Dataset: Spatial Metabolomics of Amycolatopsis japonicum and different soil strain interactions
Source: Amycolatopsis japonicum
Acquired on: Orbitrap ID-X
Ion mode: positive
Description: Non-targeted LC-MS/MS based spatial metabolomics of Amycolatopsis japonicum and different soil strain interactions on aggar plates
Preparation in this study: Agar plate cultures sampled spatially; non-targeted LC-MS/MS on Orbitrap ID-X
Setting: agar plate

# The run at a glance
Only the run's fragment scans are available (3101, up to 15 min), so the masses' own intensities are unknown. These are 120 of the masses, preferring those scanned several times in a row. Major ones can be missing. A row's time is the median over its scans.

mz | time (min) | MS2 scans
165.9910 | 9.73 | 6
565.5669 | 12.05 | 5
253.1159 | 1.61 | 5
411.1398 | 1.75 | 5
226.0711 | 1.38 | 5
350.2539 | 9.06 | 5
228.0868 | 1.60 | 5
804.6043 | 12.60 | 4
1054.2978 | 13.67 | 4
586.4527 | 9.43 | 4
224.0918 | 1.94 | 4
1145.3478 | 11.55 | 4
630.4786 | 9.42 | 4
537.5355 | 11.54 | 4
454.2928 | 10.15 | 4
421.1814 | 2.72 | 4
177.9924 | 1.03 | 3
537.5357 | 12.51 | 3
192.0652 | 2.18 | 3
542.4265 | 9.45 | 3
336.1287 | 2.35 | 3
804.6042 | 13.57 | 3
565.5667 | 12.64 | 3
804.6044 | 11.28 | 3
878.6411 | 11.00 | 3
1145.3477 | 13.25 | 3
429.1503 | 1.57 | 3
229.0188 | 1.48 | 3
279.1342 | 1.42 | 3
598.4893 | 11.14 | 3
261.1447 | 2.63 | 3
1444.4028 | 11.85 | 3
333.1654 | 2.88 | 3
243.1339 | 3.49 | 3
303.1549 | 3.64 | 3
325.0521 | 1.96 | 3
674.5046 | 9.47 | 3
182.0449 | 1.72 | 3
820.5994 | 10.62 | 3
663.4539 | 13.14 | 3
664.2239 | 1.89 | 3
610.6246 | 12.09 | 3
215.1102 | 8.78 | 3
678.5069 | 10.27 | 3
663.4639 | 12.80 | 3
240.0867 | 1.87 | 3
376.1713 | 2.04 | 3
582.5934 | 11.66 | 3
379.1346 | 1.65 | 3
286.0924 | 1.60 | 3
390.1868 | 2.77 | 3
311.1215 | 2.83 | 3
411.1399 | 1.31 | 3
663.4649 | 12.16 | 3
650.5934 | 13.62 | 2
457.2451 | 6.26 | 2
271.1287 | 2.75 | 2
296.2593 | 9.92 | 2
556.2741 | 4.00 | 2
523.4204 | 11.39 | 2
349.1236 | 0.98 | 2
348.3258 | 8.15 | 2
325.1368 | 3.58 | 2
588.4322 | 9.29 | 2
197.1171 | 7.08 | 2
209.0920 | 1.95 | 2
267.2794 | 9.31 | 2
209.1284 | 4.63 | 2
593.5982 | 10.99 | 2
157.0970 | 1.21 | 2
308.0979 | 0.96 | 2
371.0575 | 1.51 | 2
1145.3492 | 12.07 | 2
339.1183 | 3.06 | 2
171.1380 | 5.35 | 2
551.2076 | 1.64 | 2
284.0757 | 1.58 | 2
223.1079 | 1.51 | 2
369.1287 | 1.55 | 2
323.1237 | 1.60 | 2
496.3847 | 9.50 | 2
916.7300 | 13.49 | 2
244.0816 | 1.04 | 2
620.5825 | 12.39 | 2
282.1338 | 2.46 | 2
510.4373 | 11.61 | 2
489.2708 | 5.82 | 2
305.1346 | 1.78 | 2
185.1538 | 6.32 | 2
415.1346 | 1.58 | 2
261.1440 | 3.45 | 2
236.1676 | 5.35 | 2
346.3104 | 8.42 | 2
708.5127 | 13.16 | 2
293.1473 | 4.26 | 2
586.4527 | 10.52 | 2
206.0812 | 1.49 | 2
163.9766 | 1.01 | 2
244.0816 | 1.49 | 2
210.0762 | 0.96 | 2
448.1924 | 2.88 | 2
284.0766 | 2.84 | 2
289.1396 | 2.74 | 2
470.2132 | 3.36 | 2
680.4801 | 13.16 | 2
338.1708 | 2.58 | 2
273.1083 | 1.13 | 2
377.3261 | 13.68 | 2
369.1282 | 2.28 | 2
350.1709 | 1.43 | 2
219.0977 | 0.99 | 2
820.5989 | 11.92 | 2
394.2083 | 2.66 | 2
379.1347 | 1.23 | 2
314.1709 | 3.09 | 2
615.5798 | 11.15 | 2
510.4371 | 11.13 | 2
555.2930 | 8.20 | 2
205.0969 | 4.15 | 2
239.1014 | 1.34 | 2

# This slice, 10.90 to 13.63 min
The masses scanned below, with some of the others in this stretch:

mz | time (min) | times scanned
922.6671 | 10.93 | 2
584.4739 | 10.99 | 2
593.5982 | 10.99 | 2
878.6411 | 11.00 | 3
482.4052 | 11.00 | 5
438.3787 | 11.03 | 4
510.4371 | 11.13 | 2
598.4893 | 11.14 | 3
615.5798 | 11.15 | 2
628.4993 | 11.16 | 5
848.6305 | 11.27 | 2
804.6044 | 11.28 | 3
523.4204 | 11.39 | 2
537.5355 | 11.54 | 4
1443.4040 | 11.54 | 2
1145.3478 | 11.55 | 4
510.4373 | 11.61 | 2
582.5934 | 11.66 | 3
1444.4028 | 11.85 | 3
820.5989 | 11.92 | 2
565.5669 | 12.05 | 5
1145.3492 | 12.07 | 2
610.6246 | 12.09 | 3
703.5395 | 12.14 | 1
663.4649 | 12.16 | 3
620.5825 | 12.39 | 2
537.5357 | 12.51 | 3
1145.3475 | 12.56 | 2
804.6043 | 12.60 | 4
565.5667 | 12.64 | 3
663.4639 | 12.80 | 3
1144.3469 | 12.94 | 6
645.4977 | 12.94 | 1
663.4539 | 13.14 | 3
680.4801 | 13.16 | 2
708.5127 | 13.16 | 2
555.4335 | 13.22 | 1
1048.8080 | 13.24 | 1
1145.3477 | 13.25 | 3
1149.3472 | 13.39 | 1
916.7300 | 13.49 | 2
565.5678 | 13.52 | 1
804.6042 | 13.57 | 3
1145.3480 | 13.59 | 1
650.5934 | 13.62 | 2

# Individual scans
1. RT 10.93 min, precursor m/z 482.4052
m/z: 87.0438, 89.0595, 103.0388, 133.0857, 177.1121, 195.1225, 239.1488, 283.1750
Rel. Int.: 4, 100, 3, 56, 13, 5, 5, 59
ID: Ion C25H56NO7+, likely [M+NH4]+ of C25H52O7; structure open. Likely class: Organooxygen compounds.
Candidates for C25H52O7 [M+NH4]+, with the chance of each:
- CCCCCCCCCCCCCOCCOCCOCCOCCOCCOCCO, p=0.27
- CCCCCCCCCCCC(C)OCCOCCOCCOCCOCCOCCO (in silico), p=0.08
- not listed, p=0.65
Peak formulas, by exact mass:
- 195.1225 C8H19O5+
- 239.1488 C10H23O6+
- 283.1750 C12H27O7+

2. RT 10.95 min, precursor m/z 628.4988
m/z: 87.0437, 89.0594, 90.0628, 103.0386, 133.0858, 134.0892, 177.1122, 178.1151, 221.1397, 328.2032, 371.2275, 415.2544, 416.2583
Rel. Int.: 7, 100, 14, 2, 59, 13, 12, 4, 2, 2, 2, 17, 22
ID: Ion C32H70NO10+, likely [M+NH4]+ of C32H66O10; structure open. Likely class: Organooxygen compounds.
Candidates for C32H66O10 [M+NH4]+, with the chance of each:
- CCCCCCCCCCCCCCOCCOCCOCCOCCOCCOCCOCCOCCOCCO, p=0.15
- CCCCCCCCCCCCC(C)OCCOCCOCCOCCOCCOCCOCCOCCOCCO (in silico), p=0.04
- not listed, p=0.81
Peak formulas, by exact mass:
- 87.0437 C4H7O2+
- 89.0594 C4H9O2+
- 133.0858 C6H13O3+
- 177.1122 C8H17O4+
- 415.2544 C18H39O10+

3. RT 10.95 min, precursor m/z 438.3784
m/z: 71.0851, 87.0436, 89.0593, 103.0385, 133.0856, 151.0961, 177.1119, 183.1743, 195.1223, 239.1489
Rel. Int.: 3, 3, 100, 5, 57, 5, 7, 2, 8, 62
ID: Ion C23H52NO6+, likely [M+NH4]+ of C23H48O6; structure open.
Candidates for C23H48O6 [M+NH4]+, with the chance of each:
- 2-[2-[2-[2-(2-tridecoxyethoxy)ethoxy]ethoxy]ethoxy]ethanol, CCCCCCCCCCCCCOCCOCCOCCOCCOCCO, p=0.13
- CCCCCCCCCCCC(C)OCCOCCOCCOCCOCCO (in silico), p=0.08
- CCCCCCCC(CCCCC)OCCOCCOCCOCCOCCO, p=0.03
- not listed, p=0.76
Peak formulas, by exact mass:
- 103.0385 C4H7O3+
- 151.0961 C6H15O4+
- 195.1223 C8H19O5+
- 239.1489 C10H23O6+

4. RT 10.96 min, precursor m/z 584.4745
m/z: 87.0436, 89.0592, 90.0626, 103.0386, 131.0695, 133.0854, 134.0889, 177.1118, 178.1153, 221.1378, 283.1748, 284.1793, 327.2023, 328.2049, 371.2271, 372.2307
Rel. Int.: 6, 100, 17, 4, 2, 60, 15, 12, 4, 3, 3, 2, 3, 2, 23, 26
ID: Tentatively CCCCCCCCCCCCCCOCCOCCOCCOCCOCCOCCOCCOCCO or a related isomer (C30H62O9, [M+NH4]+). Likely class: Organooxygen compounds.
Peak formulas, by exact mass:
- 87.0436 C4H7O2+
- 89.0592 C4H9O2+
- 133.0854 C6H13O3+
- 177.1118 C8H17O4+
- 371.2271 C16H35O9+

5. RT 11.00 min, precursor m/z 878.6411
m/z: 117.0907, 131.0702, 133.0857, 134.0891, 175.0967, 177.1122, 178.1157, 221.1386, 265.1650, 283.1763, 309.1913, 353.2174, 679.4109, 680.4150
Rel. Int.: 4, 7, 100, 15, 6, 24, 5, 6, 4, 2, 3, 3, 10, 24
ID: Ion formula probably C43H92NO16+.
Candidates for C43H88O16 [M+NH4]+, with the chance of each:
- CCCCCCCCCCCCCOCCOCCOCCOCCOCCOCCOCCOCCOCCOCCOCCOCCOCCOCCOCCO, p=0.32
- not listed, p=0.68
Peak formulas, by exact mass:
- 131.0702 C6H11O3+
- 133.0857 C6H13O3+
- 175.0967 C8H15O4+
- 177.1122 C8H17O4+
- 221.1386 C10H21O5+
- 679.4109 C30H63O16+

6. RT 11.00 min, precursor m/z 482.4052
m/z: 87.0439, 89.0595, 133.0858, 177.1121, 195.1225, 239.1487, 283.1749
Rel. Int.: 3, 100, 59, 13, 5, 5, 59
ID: Ion C25H56NO7+, likely [M+NH4]+ of C25H52O7; structure open. Likely class: Organooxygen compounds.
Candidates for C25H52O7 [M+NH4]+, with the chance of each:
- CCCCCCCCCCCCCOCCOCCOCCOCCOCCOCCO, p=0.27
- CCCCCCCCCCCC(C)OCCOCCOCCOCCOCCOCCO (in silico), p=0.08
- not listed, p=0.65
Peak formulas, by exact mass:
- 195.1225 C8H19O5+
- 239.1487 C10H23O6+
- 283.1749 C12H27O7+

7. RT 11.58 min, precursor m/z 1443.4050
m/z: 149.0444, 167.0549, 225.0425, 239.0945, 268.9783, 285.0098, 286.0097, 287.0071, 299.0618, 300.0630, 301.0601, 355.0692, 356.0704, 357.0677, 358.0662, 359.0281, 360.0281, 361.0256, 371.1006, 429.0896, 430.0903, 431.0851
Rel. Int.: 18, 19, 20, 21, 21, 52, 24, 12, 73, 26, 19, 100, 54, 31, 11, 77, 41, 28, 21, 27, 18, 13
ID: Likely siloxane background ion.

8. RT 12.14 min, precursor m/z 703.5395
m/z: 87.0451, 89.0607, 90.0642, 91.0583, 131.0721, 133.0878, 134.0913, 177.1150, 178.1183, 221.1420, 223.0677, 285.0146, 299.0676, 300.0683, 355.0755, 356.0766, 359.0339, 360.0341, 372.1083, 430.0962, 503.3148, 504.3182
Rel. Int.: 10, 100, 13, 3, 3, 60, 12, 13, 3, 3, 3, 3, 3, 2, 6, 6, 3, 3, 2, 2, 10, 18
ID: Ion formula probably C35H76NO12+. The selected precursor is its M+1 isotope peak.

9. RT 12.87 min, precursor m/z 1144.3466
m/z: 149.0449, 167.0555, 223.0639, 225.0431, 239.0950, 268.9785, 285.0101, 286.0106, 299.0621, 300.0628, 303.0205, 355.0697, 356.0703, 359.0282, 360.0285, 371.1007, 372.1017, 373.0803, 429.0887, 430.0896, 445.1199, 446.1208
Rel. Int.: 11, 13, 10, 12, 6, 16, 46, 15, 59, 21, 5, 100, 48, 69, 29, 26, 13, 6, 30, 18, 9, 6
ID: Likely siloxane background ion.

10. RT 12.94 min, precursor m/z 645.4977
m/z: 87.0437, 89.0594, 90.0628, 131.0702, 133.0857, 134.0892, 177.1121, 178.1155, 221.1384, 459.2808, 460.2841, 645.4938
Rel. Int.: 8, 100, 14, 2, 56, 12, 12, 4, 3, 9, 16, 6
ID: Ion C32H70NO11+, likely [M+NH4]+ of C32H66O11; structure open. The selected precursor is its M+1 isotope peak.

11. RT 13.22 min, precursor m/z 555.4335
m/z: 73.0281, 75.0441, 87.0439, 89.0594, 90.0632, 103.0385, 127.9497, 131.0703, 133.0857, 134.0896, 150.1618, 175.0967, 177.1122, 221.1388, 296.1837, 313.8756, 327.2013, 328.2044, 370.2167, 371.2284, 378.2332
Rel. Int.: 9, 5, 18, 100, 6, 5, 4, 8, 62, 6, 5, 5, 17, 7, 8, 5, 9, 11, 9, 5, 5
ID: Fragments with one fitting formula: 133.0857 C6H13O3+, 131.0703 C6H11O3+, 103.0385 C4H7O3+, 89.0594 C4H9O2+, 87.0439 C4H7O2+, 75.0441 C3H7O2+, 73.0281 C3H5O2+. Commonly read as 133.0857 (polyethylene glycol unit), 89.0594 (polyethylene glycol unit), though other structures fit. Formula: undetermined. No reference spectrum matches.

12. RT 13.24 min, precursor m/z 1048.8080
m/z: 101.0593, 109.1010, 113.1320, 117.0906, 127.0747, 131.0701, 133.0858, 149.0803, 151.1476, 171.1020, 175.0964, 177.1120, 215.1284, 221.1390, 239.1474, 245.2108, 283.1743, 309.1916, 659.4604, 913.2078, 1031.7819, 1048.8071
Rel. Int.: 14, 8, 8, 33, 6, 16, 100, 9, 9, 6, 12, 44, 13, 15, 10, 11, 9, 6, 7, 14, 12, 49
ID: Losses from the precursor: NH3 to 1031.7819. Fragments with one fitting formula: 151.1476 C11H19+, 133.0858 C6H13O3+, 131.0701 C6H11O3+, 117.0906 C6H13O2+, 113.1320 C8H17+, 109.1010 C8H13+, 101.0593 C5H9O2+. Commonly read as 133.0858 (polyethylene glycol unit), though other structures fit. Formula: undetermined. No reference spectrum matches.

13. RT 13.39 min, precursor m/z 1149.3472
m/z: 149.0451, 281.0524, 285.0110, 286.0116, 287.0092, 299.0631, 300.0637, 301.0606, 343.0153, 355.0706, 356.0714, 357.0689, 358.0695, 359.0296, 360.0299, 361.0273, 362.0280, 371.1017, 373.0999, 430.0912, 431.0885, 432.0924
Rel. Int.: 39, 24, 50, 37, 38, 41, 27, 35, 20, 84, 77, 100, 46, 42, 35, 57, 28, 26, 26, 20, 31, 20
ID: Fragments with one fitting formula: 149.0451 C6H5N4O+. Formula: undetermined. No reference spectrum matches.

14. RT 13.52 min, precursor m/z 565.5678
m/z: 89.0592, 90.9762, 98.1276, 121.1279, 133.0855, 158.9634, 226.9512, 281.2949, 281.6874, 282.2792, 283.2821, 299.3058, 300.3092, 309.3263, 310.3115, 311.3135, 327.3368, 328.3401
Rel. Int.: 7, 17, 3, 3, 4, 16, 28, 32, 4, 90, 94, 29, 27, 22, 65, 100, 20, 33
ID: Ion formula C36H73N2O2+; adduct and structure open. Some main peaks are unassigned, so the spectrum may be mixed.

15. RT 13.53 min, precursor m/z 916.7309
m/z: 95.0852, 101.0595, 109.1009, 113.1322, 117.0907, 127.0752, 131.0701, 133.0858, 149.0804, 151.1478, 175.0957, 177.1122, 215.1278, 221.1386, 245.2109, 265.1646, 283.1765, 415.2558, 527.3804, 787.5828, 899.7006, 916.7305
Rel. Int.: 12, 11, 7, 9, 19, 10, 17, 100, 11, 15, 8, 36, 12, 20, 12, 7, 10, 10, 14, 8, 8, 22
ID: Fragments with one fitting formula: 151.1478 C11H19+, 133.0858 C6H13O3+, 131.0701 C6H11O3+, 127.0752 C7H11O2+, 117.0907 C6H13O2+, 113.1322 C8H17+, 109.1009 C8H13+, 101.0595 C5H9O2+, 95.0852 C7H11+. Commonly read as 133.0858 (polyethylene glycol unit), though other structures fit. Formula: undetermined. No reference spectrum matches.

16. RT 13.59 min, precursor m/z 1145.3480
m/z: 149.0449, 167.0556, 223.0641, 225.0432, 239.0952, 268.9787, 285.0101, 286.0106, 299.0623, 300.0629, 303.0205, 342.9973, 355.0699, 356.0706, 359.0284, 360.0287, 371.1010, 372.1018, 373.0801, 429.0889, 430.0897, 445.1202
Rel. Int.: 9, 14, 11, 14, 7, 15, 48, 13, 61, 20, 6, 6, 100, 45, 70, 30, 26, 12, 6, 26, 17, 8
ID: Likely siloxane background ion.

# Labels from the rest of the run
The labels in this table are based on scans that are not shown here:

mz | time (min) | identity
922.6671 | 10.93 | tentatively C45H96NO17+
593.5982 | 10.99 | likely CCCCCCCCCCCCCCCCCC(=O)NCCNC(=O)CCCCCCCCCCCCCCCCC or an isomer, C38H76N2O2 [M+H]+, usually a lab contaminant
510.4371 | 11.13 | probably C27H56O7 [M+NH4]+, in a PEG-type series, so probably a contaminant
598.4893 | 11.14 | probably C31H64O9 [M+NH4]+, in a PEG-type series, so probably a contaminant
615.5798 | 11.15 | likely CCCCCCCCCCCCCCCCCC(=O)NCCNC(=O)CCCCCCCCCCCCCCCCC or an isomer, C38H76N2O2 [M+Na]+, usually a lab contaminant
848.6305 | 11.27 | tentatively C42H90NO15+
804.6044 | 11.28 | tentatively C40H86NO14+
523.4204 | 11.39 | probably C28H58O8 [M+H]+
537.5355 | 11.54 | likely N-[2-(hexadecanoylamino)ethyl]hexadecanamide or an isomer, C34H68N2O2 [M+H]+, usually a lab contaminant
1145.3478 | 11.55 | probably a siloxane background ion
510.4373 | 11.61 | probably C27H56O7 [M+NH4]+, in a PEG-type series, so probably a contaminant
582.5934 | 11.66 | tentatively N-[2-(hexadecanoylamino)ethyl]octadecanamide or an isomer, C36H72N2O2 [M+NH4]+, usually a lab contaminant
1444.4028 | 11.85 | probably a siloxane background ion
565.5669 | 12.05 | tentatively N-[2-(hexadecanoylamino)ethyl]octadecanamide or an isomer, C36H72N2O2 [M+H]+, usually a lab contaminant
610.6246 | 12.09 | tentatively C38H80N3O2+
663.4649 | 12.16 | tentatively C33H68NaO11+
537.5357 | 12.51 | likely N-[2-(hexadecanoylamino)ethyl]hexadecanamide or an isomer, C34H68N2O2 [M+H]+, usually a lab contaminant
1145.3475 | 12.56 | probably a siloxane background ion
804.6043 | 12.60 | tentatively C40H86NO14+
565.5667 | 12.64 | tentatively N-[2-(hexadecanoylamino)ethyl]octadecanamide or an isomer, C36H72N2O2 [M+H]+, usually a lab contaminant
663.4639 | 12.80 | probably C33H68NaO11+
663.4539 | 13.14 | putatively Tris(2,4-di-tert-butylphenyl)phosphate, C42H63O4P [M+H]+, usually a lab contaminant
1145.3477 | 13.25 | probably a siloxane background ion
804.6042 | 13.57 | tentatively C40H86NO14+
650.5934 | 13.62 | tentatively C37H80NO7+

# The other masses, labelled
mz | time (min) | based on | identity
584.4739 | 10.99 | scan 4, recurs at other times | tentatively CCCCCCCCCCCCCCOCCOCCOCCOCCOCCOCCOCCOCCO or an isomer, C30H62O9 [M+NH4]+, usually a lab contaminant (perhaps background, or a peak's tail)
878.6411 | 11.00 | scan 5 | tentatively C43H92NO16+
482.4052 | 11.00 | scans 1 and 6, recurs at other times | probably C25H52O7 [M+NH4]+ (perhaps background, or a peak's tail)
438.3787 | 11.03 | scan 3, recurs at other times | probably C23H48O6 [M+NH4]+ (perhaps background, or a peak's tail)
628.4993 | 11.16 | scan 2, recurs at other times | probably C32H66O10 [M+NH4]+ (perhaps background, or a peak's tail)
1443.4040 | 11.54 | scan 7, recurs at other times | probably a siloxane background ion (perhaps background, or a peak's tail)
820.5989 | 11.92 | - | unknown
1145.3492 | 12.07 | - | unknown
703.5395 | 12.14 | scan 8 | perhaps an isotope peak of C35H76NO12+
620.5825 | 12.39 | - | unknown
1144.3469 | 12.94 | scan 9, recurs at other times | probably a siloxane background ion (perhaps background, or a peak's tail)
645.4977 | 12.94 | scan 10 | perhaps an isotope peak of C32H70NO11+
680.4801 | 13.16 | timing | probably [M+NH4]+ of the molecule that gives 663.4539 (putatively Tris(2,4-di-tert-butylphenyl)phosphate), usually a lab contaminant
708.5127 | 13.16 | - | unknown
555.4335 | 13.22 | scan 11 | unknown
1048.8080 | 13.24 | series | likely an ethoxylated polymer, in a series 44.026 Da apart in neutral mass
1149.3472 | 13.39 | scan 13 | unknown
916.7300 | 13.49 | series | likely an ethoxylated polymer, in a series 44.026 Da apart in neutral mass
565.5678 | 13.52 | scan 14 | probably C36H73N2O2+ (the spectrum may be mixed)
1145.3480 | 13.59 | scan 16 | probably a siloxane background ion

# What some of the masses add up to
- At 13.14 min, 2 masses probably come from one molecule, putatively Tris(2,4-di-tert-butylphenyl)phosphate (C42H63O4P), usually a lab contaminant: 663.4539 [M+H]+ and 680.4801 [M+NH4]+.